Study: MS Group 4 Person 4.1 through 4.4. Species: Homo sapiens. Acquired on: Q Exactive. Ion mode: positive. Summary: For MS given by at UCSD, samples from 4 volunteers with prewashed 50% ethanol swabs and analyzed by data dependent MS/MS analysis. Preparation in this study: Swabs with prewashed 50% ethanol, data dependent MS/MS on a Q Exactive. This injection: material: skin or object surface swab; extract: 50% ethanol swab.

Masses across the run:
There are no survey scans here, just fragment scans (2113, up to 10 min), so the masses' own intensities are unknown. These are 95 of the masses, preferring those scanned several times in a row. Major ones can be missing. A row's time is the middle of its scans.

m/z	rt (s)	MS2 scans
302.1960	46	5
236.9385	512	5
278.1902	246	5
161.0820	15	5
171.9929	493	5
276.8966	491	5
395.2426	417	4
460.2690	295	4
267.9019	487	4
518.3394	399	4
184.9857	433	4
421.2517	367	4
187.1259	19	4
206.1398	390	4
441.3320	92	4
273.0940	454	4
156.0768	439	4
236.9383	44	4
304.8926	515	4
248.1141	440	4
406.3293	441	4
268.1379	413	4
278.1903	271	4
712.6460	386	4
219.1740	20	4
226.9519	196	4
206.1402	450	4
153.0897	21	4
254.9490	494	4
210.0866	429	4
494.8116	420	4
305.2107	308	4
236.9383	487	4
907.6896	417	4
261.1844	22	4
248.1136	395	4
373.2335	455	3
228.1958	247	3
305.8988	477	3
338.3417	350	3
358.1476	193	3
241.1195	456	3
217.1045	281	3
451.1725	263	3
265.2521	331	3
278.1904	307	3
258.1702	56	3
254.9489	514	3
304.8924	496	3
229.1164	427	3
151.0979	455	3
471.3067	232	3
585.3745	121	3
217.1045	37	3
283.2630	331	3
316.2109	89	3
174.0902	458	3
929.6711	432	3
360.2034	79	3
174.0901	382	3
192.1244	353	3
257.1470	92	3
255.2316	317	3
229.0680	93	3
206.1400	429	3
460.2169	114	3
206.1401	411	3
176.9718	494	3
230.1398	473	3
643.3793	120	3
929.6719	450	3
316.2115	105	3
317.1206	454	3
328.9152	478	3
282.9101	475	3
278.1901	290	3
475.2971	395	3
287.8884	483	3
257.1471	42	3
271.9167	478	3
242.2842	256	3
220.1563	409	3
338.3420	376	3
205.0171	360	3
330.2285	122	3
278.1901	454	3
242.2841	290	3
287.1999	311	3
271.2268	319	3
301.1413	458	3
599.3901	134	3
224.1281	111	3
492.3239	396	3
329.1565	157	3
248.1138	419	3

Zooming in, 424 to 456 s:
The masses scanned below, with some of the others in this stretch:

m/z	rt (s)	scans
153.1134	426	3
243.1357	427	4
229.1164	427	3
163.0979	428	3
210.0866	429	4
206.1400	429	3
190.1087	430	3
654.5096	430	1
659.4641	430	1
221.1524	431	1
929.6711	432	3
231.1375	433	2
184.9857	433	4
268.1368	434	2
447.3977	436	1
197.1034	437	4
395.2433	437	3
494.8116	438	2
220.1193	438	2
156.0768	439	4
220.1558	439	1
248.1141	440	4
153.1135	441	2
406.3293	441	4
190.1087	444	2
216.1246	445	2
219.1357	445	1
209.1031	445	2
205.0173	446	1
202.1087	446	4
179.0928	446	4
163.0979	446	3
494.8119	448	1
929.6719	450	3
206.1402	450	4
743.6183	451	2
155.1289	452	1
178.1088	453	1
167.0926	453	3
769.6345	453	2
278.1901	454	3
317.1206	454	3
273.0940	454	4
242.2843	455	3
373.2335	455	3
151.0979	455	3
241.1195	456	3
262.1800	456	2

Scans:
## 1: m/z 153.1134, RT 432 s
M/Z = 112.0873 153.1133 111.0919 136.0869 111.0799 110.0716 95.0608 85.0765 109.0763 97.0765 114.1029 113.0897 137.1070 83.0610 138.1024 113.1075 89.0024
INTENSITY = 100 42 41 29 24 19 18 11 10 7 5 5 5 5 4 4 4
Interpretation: The ion is C7H13N4+.
Assigned peaks: 153.1133 precursor; 136.0869 C7H10N3+ loss of NH3; 114.1029 C5H12N3+ loss of C2HN; 113.1075 C6H13N2+ loss of CN2; 112.0873 C5H10N3+ loss of C2H3N; 111.0919 C6H11N2+ loss of CH2N2; 110.0716 C5H8N3+ loss of C2H5N; 109.0763 C6H9N2+ loss of CH4N2; 97.0765 C5H9N2+ loss of C2H4N2; 95.0608 C5H7N2+ loss of C2H6N2; 85.0765 C4H9N2+ loss of C3H4N2; 83.0610 C4H7N2+ loss of C3H6N2

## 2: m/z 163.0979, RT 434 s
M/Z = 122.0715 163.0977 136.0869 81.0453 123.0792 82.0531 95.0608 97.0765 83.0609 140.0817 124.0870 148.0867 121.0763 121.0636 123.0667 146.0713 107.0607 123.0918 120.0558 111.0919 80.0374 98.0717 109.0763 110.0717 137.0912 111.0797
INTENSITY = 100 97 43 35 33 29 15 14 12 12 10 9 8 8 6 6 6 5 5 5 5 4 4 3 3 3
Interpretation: The ion is C8H11N4+.
Assigned peaks: 163.0977 precursor; 146.0713 C8H8N3+ loss of NH3; 136.0869 C7H10N3+ loss of HCN; 124.0870 C6H10N3+ loss of C2HN; 123.0918 C7H11N2+ loss of CN2; 123.0792 C6H9N3+•; 123.0667 C5H7N4+ loss of C3H4; 122.0715 C6H8N3+ loss of C2H3N; 121.0763 C7H9N2+ loss of CH2N2; 120.0558 C6H6N3+ loss of C2H5N; 109.0763 C6H9N2+ loss of C2H2N2; 107.0607 C6H7N2+ loss of C2H4N2; 98.0717 C4H8N3+ loss of C4H3N; 97.0765 C5H9N2+ loss of C3H2N2; 95.0608 C5H7N2+ loss of C3H4N2; 83.0609 C4H7N2+ loss of C4H4N2; 81.0453 C4H5N2+ loss of C4H6N2

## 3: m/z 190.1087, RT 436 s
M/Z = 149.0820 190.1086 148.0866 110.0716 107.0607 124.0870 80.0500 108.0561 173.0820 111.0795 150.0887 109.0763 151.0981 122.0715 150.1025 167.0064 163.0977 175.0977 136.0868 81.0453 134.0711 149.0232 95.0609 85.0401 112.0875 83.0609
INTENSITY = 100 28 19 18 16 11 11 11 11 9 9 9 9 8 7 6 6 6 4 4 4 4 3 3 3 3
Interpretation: The ion is C9H12N5+.
Assigned peaks: 190.1086 precursor; 173.0820 C9H9N4+ loss of NH3; 163.0977 C8H11N4+ loss of HCN; 151.0981 C7H11N4+ loss of C2HN; 150.1025 C8H12N3+ loss of CN2; 149.0820 C7H9N4+ loss of C2H3N; 148.0866 C8H10N3+ loss of CH2N2; 136.0868 C7H10N3+ loss of C2H2N2; 124.0870 C6H10N3+ loss of C3H2N2; 122.0715 C6H8N3+ loss of C3H4N2; 110.0716 C5H8N3+ loss of C4H4N2; 109.0763 C6H9N2+ loss of C3H3N3; 108.0561 C5H6N3+ loss of C4H6N2; 107.0607 C6H7N2+ loss of C3H5N3; 80.0500 C5H6N+

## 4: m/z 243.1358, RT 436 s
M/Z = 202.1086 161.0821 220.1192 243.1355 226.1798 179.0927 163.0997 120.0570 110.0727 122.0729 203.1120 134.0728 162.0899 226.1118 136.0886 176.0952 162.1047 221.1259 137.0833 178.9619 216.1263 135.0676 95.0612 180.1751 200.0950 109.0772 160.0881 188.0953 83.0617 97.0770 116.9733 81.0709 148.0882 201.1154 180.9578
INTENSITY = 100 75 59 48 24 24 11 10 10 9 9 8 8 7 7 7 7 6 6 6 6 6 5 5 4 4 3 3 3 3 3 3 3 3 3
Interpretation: The ion is C12H15N6+. This ion alone may not settle the call.
Assigned peaks: 243.1355 precursor; 202.1086 C10H12N5+ loss of C2H3N; 161.0821 C8H9N4+ loss of C4H6N2; 137.0833 C6H9N4+; 135.0676 C6H7N4+; 95.0612 C5H7N2+

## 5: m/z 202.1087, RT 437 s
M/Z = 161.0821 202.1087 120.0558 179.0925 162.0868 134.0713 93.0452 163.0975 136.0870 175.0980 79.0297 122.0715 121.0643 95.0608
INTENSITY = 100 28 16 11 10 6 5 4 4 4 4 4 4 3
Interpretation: The ion is C10H12N5+.
Assigned peaks: 202.1087 precursor; 175.0980 C9H11N4+ loss of HCN; 163.0975 C8H11N4+ loss of C2HN; 161.0821 C8H9N4+ loss of C2H3N; 136.0870 C7H10N3+ loss of C3H2N2; 134.0713 C7H8N3+ loss of C3H4N2; 122.0715 C6H8N3+ loss of C4H4N2; 120.0558 C6H6N3+ loss of C4H6N2; 93.0452 C5H5N2+; 79.0297 C4H3N2+

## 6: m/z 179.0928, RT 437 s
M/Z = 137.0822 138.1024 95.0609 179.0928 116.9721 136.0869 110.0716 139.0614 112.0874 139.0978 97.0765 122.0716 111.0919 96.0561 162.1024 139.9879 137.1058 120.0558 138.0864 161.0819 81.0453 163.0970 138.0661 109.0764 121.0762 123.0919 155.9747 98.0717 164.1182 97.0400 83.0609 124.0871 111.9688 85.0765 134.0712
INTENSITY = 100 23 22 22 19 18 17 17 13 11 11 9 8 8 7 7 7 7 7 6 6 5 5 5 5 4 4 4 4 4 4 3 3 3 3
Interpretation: The ion is C8H11N4O+.
Assigned peaks: 179.0928 precursor; 161.0819 C8H9N4+ loss of H2O; 139.0614 C5H7N4O+ loss of C3H4; 138.0661 C6H8N3O+ loss of C2H3N; 137.0822 C6H9N4+ loss of C2H2O; 136.0869 C7H10N3+ loss of HNCO; 123.0919 C7H11N2+ loss of CN2O; 122.0716 C6H8N3+ loss of C2H3NO; 121.0762 C7H9N2+ loss of CH2N2O; 120.0558 C6H6N3+ loss of C2H5NO; 112.0874 C5H10N3+ loss of C3HNO; 111.0919 C6H11N2+ loss of C2N2O; 110.0716 C5H8N3+ loss of C3H3NO; 109.0764 C6H9N2+ loss of C2H2N2O; 97.0765 C5H9N2+ loss of C3H2N2O; 96.0561 C4H6N3+ loss of C4H5NO; 95.0609 C5H7N2+ loss of C3H4N2O; 81.0453 C4H5N2+ loss of C4H6N2O

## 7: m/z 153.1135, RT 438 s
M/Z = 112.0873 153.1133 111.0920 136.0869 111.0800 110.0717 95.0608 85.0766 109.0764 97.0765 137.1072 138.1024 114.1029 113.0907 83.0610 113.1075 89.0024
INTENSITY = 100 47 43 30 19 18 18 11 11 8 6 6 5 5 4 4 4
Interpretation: The ion is C7H13N4+.
Assigned peaks: 153.1133 precursor; 136.0869 C7H10N3+ loss of NH3; 114.1029 C5H12N3+ loss of C2HN; 113.1075 C6H13N2+ loss of CN2; 112.0873 C5H10N3+ loss of C2H3N; 111.0920 C6H11N2+ loss of CH2N2; 110.0717 C5H8N3+ loss of C2H5N; 109.0764 C6H9N2+ loss of CH4N2; 97.0765 C5H9N2+ loss of C2H4N2; 95.0608 C5H7N2+ loss of C2H6N2; 85.0766 C4H9N2+ loss of C3H4N2; 83.0610 C4H7N2+ loss of C3H6N2

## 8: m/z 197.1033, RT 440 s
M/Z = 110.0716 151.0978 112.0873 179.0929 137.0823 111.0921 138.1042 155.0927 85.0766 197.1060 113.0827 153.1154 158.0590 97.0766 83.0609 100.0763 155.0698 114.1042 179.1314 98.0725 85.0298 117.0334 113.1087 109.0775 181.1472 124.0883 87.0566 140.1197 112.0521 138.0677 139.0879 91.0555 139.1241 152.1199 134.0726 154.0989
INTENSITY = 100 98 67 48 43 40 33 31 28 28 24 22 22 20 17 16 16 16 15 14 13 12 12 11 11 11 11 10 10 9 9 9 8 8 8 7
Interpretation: C8H13N4O2+; most likely C8H12N4O2 as [M+H]+. No structure assigned.
Possible structures for C8H12N4O2 [M+H]+ (probability): 2-acetamido-3-(1H-imidazol-5-yl)propanamide, CC(=O)NC(Cc1cnc[nH]1)C(N)=O: 0.09; N-acetyl-2-amino-3-(1H-imidazol-5-yl)propanamide, CC(=O)NC(=O)C(N)Cc1cnc[nH]1: 0.06; CC(=N)NC(Cc1cnc[nH]1)C(=O)O (in silico): 0.03; something else: 0.82
Assigned peaks: 197.1060 precursor; 179.0929 C8H11N4O+ loss of H2O; 155.0927 C6H11N4O+ loss of C2H2O; 155.0698 C6H9N3O2+•; 154.0989 C7H12N3O+ loss of HNCO; 151.0978 C7H11N4+ loss of CH2O2; 137.0823 C6H9N4+ loss of C2H4O2; 134.0726 C7H8N3+ loss of CH5NO2; 113.0827 C4H9N4+ loss of C4H4O2; 112.0873 C5H10N3+ loss of C3H3NO2; 111.0921 C6H11N2+ loss of C2H2N2O2; 110.0716 C5H8N3+ loss of C3H5NO2; 100.0763 C5H10NO+ loss of C3H3N3O; 97.0766 C5H9N2+; 85.0766 C4H9N2+; 83.0609 C4H7N2+

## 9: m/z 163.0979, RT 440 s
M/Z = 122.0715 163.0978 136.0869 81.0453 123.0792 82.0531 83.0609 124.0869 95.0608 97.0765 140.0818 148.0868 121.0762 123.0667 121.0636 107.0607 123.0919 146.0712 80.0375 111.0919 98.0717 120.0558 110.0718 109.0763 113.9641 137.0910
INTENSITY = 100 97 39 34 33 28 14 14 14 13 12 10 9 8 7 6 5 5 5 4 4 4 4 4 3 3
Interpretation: The ion is C8H11N4+.
Assigned peaks: 163.0978 precursor; 146.0712 C8H8N3+ loss of NH3; 136.0869 C7H10N3+ loss of HCN; 124.0869 C6H10N3+ loss of C2HN; 123.0919 C7H11N2+ loss of CN2; 123.0792 C6H9N3+•; 123.0667 C5H7N4+ loss of C3H4; 122.0715 C6H8N3+ loss of C2H3N; 121.0762 C7H9N2+ loss of CH2N2; 120.0558 C6H6N3+ loss of C2H5N; 110.0718 C5H8N3+ loss of C3H3N; 107.0607 C6H7N2+ loss of C2H4N2; 98.0717 C4H8N3+ loss of C4H3N; 97.0765 C5H9N2+ loss of C3H2N2; 95.0608 C5H7N2+ loss of C3H4N2; 83.0609 C4H7N2+ loss of C4H4N2; 81.0453 C4H5N2+ loss of C4H6N2

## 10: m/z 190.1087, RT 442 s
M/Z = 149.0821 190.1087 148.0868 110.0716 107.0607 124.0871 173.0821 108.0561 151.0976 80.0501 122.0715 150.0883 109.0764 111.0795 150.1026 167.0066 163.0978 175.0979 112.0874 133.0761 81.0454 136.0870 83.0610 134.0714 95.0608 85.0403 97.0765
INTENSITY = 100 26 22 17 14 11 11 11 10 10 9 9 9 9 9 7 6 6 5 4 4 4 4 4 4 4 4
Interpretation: The ion is C9H12N5+.
Assigned peaks: 190.1087 precursor; 173.0821 C9H9N4+ loss of NH3; 163.0978 C8H11N4+ loss of HCN; 151.0976 C7H11N4+ loss of C2HN; 150.1026 C8H12N3+ loss of CN2; 149.0821 C7H9N4+ loss of C2H3N; 148.0868 C8H10N3+ loss of CH2N2; 136.0870 C7H10N3+ loss of C2H2N2; 133.0761 C8H9N2+ loss of CH3N3; 124.0871 C6H10N3+ loss of C3H2N2; 122.0715 C6H8N3+ loss of C3H4N2; 112.0874 C5H10N3+ loss of C4H2N2; 110.0716 C5H8N3+ loss of C4H4N2; 109.0764 C6H9N2+ loss of C3H3N3; 108.0561 C5H6N3+ loss of C4H6N2; 107.0607 C6H7N2+ loss of C3H5N3; 83.0610 C4H7N2+; 81.0454 C4H5N2+; 80.0501 C5H6N+

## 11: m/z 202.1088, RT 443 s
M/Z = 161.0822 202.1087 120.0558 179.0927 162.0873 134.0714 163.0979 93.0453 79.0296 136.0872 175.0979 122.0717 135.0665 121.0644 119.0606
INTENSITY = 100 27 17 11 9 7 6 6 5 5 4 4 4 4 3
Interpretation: The ion is C10H12N5+.
Assigned peaks: 202.1087 precursor; 175.0979 C9H11N4+ loss of HCN; 163.0979 C8H11N4+ loss of C2HN; 161.0822 C8H9N4+ loss of C2H3N; 136.0872 C7H10N3+ loss of C3H2N2; 135.0665 C6H7N4+ loss of C4H5N; 134.0714 C7H8N3+ loss of C3H4N2; 122.0717 C6H8N3+ loss of C4H4N2; 120.0558 C6H6N3+ loss of C4H6N2; 93.0453 C5H5N2+; 79.0296 C4H3N2+

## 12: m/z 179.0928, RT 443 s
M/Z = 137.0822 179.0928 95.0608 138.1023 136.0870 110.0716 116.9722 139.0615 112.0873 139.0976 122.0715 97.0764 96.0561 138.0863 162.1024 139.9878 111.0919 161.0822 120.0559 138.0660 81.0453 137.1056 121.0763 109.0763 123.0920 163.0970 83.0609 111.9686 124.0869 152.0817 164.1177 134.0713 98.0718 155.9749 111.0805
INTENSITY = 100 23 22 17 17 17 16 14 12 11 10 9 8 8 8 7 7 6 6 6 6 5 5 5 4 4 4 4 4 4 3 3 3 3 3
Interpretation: The ion is C8H11N4O+.
Assigned peaks: 179.0928 precursor; 161.0822 C8H9N4+ loss of H2O; 139.0615 C5H7N4O+ loss of C3H4; 138.0660 C6H8N3O+ loss of C2H3N; 137.0822 C6H9N4+ loss of C2H2O; 136.0870 C7H10N3+ loss of HNCO; 123.0920 C7H11N2+ loss of CN2O; 122.0715 C6H8N3+ loss of C2H3NO; 121.0763 C7H9N2+ loss of CH2N2O; 120.0559 C6H6N3+ loss of C2H5NO; 112.0873 C5H10N3+ loss of C3HNO; 111.0919 C6H11N2+ loss of C2N2O; 110.0716 C5H8N3+ loss of C3H3NO; 109.0763 C6H9N2+ loss of C2H2N2O; 97.0764 C5H9N2+ loss of C3H2N2O; 96.0561 C4H6N3+ loss of C4H5NO; 95.0608 C5H7N2+ loss of C3H4N2O; 81.0453 C4H5N2+ loss of C4H6N2O

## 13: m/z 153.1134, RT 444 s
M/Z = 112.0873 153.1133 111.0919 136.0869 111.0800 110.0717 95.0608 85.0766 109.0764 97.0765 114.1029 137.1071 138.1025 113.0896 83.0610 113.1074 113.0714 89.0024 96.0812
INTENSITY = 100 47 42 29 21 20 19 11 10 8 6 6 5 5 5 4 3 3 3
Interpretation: The ion is C7H13N4+.
Assigned peaks: 153.1133 precursor; 136.0869 C7H10N3+ loss of NH3; 114.1029 C5H12N3+ loss of C2HN; 113.1074 C6H13N2+ loss of CN2; 112.0873 C5H10N3+ loss of C2H3N; 111.0919 C6H11N2+ loss of CH2N2; 110.0717 C5H8N3+ loss of C2H5N; 109.0764 C6H9N2+ loss of CH4N2; 97.0765 C5H9N2+ loss of C2H4N2; 95.0608 C5H7N2+ loss of C2H6N2; 85.0766 C4H9N2+ loss of C3H4N2; 83.0610 C4H7N2+ loss of C3H6N2

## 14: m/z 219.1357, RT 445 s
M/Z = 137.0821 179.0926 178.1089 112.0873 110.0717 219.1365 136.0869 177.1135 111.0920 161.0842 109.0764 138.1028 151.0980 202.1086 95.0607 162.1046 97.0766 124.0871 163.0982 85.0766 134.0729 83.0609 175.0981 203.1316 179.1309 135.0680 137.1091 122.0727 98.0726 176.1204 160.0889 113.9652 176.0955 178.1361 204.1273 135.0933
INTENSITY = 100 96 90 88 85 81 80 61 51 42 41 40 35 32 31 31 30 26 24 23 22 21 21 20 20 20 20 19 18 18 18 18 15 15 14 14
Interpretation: The ion is C10H15N6+.
Assigned peaks: 219.1365 precursor; 202.1086 C10H12N5+ loss of NH3; 178.1089 C8H12N5+ loss of C2H3N; 175.0981 C9H11N4+ loss of CH4N2; 163.0982 C8H11N4+ loss of C2H4N2; 151.0980 C7H11N4+ loss of C3H4N2; 138.1028 C7H12N3+ loss of C3H3N3; 137.0821 C6H9N4+ loss of C4H6N2; 136.0869 C7H10N3+ loss of C3H5N3; 124.0871 C6H10N3+ loss of C4H5N3; 112.0873 C5H10N3+; 111.0920 C6H11N2+; 110.0717 C5H8N3+; 109.0764 C6H9N2+; 98.0726 C4H8N3+; 97.0766 C5H9N2+; 95.0607 C5H7N2+; 85.0766 C4H9N2+; 83.0609 C4H7N2+

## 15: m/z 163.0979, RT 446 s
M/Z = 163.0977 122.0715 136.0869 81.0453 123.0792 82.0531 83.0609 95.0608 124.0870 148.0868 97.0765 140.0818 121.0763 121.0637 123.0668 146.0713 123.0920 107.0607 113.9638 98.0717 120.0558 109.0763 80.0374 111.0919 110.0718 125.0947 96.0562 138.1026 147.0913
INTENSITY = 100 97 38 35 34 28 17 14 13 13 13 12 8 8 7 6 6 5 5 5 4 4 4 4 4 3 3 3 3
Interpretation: The ion is C8H11N4+.
Assigned peaks: 163.0977 precursor; 146.0713 C8H8N3+ loss of NH3; 136.0869 C7H10N3+ loss of HCN; 124.0870 C6H10N3+ loss of C2HN; 123.0920 C7H11N2+ loss of CN2; 123.0792 C6H9N3+•; 123.0668 C5H7N4+ loss of C3H4; 122.0715 C6H8N3+ loss of C2H3N; 121.0763 C7H9N2+ loss of CH2N2; 120.0558 C6H6N3+ loss of C2H5N; 109.0763 C6H9N2+ loss of C2H2N2; 107.0607 C6H7N2+ loss of C2H4N2; 98.0717 C4H8N3+ loss of C4H3N; 97.0765 C5H9N2+ loss of C3H2N2; 95.0608 C5H7N2+ loss of C3H4N2; 83.0609 C4H7N2+ loss of C4H4N2; 81.0453 C4H5N2+ loss of C4H6N2

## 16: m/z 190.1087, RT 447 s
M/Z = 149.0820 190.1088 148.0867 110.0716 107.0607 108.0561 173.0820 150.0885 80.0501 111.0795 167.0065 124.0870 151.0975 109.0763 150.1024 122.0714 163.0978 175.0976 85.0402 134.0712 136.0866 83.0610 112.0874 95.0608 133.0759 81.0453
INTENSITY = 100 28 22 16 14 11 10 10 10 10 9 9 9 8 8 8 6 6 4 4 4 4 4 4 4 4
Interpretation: The ion is C9H12N5+.
Assigned peaks: 190.1088 precursor; 173.0820 C9H9N4+ loss of NH3; 163.0978 C8H11N4+ loss of HCN; 151.0975 C7H11N4+ loss of C2HN; 150.1024 C8H12N3+ loss of CN2; 149.0820 C7H9N4+ loss of C2H3N; 148.0867 C8H10N3+ loss of CH2N2; 136.0866 C7H10N3+ loss of C2H2N2; 134.0712 C7H8N3+ loss of C2H4N2; 124.0870 C6H10N3+ loss of C3H2N2; 122.0714 C6H8N3+ loss of C3H4N2; 110.0716 C5H8N3+ loss of C4H4N2; 109.0763 C6H9N2+ loss of C3H3N3; 108.0561 C5H6N3+ loss of C4H6N2; 107.0607 C6H7N2+ loss of C3H5N3; 83.0610 C4H7N2+; 80.0501 C5H6N+

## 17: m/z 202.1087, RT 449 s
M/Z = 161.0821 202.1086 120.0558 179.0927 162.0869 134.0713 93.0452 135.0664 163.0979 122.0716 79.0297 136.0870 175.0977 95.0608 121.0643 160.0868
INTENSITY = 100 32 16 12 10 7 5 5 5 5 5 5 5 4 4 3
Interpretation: The ion is C10H12N5+.
Assigned peaks: 202.1086 precursor; 175.0977 C9H11N4+ loss of HCN; 163.0979 C8H11N4+ loss of C2HN; 161.0821 C8H9N4+ loss of C2H3N; 136.0870 C7H10N3+ loss of C3H2N2; 135.0664 C6H7N4+ loss of C4H5N; 134.0713 C7H8N3+ loss of C3H4N2; 122.0716 C6H8N3+ loss of C4H4N2; 120.0558 C6H6N3+ loss of C4H6N2; 95.0608 C5H7N2+; 93.0452 C5H5N2+; 79.0297 C4H3N2+

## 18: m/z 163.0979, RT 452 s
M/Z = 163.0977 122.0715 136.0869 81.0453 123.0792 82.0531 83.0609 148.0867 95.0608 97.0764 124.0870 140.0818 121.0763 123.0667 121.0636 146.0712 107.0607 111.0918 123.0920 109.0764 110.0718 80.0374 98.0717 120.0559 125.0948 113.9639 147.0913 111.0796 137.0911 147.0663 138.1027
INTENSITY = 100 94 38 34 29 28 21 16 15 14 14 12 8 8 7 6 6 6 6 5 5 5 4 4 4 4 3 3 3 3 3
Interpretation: The ion is C8H11N4+.
Assigned peaks: 163.0977 precursor; 146.0712 C8H8N3+ loss of NH3; 136.0869 C7H10N3+ loss of HCN; 124.0870 C6H10N3+ loss of C2HN; 123.0920 C7H11N2+ loss of CN2; 123.0792 C6H9N3+•; 123.0667 C5H7N4+ loss of C3H4; 122.0715 C6H8N3+ loss of C2H3N; 121.0763 C7H9N2+ loss of CH2N2; 120.0559 C6H6N3+ loss of C2H5N; 110.0718 C5H8N3+ loss of C3H3N; 109.0764 C6H9N2+ loss of C2H2N2; 107.0607 C6H7N2+ loss of C2H4N2; 98.0717 C4H8N3+ loss of C4H3N; 97.0764 C5H9N2+ loss of C3H2N2; 95.0608 C5H7N2+ loss of C3H4N2; 83.0609 C4H7N2+ loss of C4H4N2; 81.0453 C4H5N2+ loss of C4H6N2

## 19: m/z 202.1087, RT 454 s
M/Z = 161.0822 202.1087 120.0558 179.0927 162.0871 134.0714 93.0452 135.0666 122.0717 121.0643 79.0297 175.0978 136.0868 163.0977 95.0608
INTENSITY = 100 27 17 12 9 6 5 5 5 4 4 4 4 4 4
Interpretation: The ion is C10H12N5+.
Assigned peaks: 202.1087 precursor; 175.0978 C9H11N4+ loss of HCN; 161.0822 C8H9N4+ loss of C2H3N; 136.0868 C7H10N3+ loss of C3H2N2; 135.0666 C6H7N4+ loss of C4H5N; 134.0714 C7H8N3+ loss of C3H4N2; 122.0717 C6H8N3+ loss of C4H4N2; 120.0558 C6H6N3+ loss of C4H6N2; 93.0452 C5H5N2+; 79.0297 C4H3N2+

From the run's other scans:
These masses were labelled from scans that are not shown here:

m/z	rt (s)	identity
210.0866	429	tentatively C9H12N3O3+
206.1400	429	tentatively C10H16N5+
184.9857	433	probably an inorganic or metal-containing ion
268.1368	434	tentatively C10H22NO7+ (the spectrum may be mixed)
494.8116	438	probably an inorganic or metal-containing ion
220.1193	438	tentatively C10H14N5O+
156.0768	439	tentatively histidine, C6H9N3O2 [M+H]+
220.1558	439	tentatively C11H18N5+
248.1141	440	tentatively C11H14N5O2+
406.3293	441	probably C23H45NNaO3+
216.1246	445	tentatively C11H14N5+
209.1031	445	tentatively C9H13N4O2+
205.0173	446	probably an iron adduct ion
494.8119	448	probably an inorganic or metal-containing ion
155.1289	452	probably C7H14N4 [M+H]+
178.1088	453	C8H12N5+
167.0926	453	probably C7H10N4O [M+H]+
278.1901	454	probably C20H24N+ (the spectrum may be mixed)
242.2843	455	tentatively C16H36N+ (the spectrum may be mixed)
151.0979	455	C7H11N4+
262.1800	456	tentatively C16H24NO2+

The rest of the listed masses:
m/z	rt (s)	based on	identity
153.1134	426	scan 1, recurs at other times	C7H13N4+ (perhaps background, or a peak's tail)
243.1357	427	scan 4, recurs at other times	probably C12H15N6+ (perhaps background, or a peak's tail)
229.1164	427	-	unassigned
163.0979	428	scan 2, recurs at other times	C8H11N4+ (perhaps background, or a peak's tail)
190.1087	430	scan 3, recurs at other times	C9H12N5+ (perhaps background, or a peak's tail)
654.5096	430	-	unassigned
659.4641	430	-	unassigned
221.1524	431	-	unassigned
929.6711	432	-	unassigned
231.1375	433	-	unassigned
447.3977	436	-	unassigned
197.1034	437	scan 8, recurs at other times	probably C8H12N4O2 [M+H]+ (perhaps background, or a peak's tail)
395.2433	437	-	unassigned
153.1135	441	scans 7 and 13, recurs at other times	C7H13N4+ (perhaps background, or a peak's tail)
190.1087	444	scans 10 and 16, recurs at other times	C9H12N5+ (perhaps background, or a peak's tail)
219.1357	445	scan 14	C10H15N6+
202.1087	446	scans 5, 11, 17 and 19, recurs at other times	C10H12N5+ (perhaps background, or a peak's tail)
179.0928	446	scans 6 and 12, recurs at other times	C8H11N4O+ (perhaps background, or a peak's tail)
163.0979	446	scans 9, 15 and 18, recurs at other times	C8H11N4+ (perhaps background, or a peak's tail)
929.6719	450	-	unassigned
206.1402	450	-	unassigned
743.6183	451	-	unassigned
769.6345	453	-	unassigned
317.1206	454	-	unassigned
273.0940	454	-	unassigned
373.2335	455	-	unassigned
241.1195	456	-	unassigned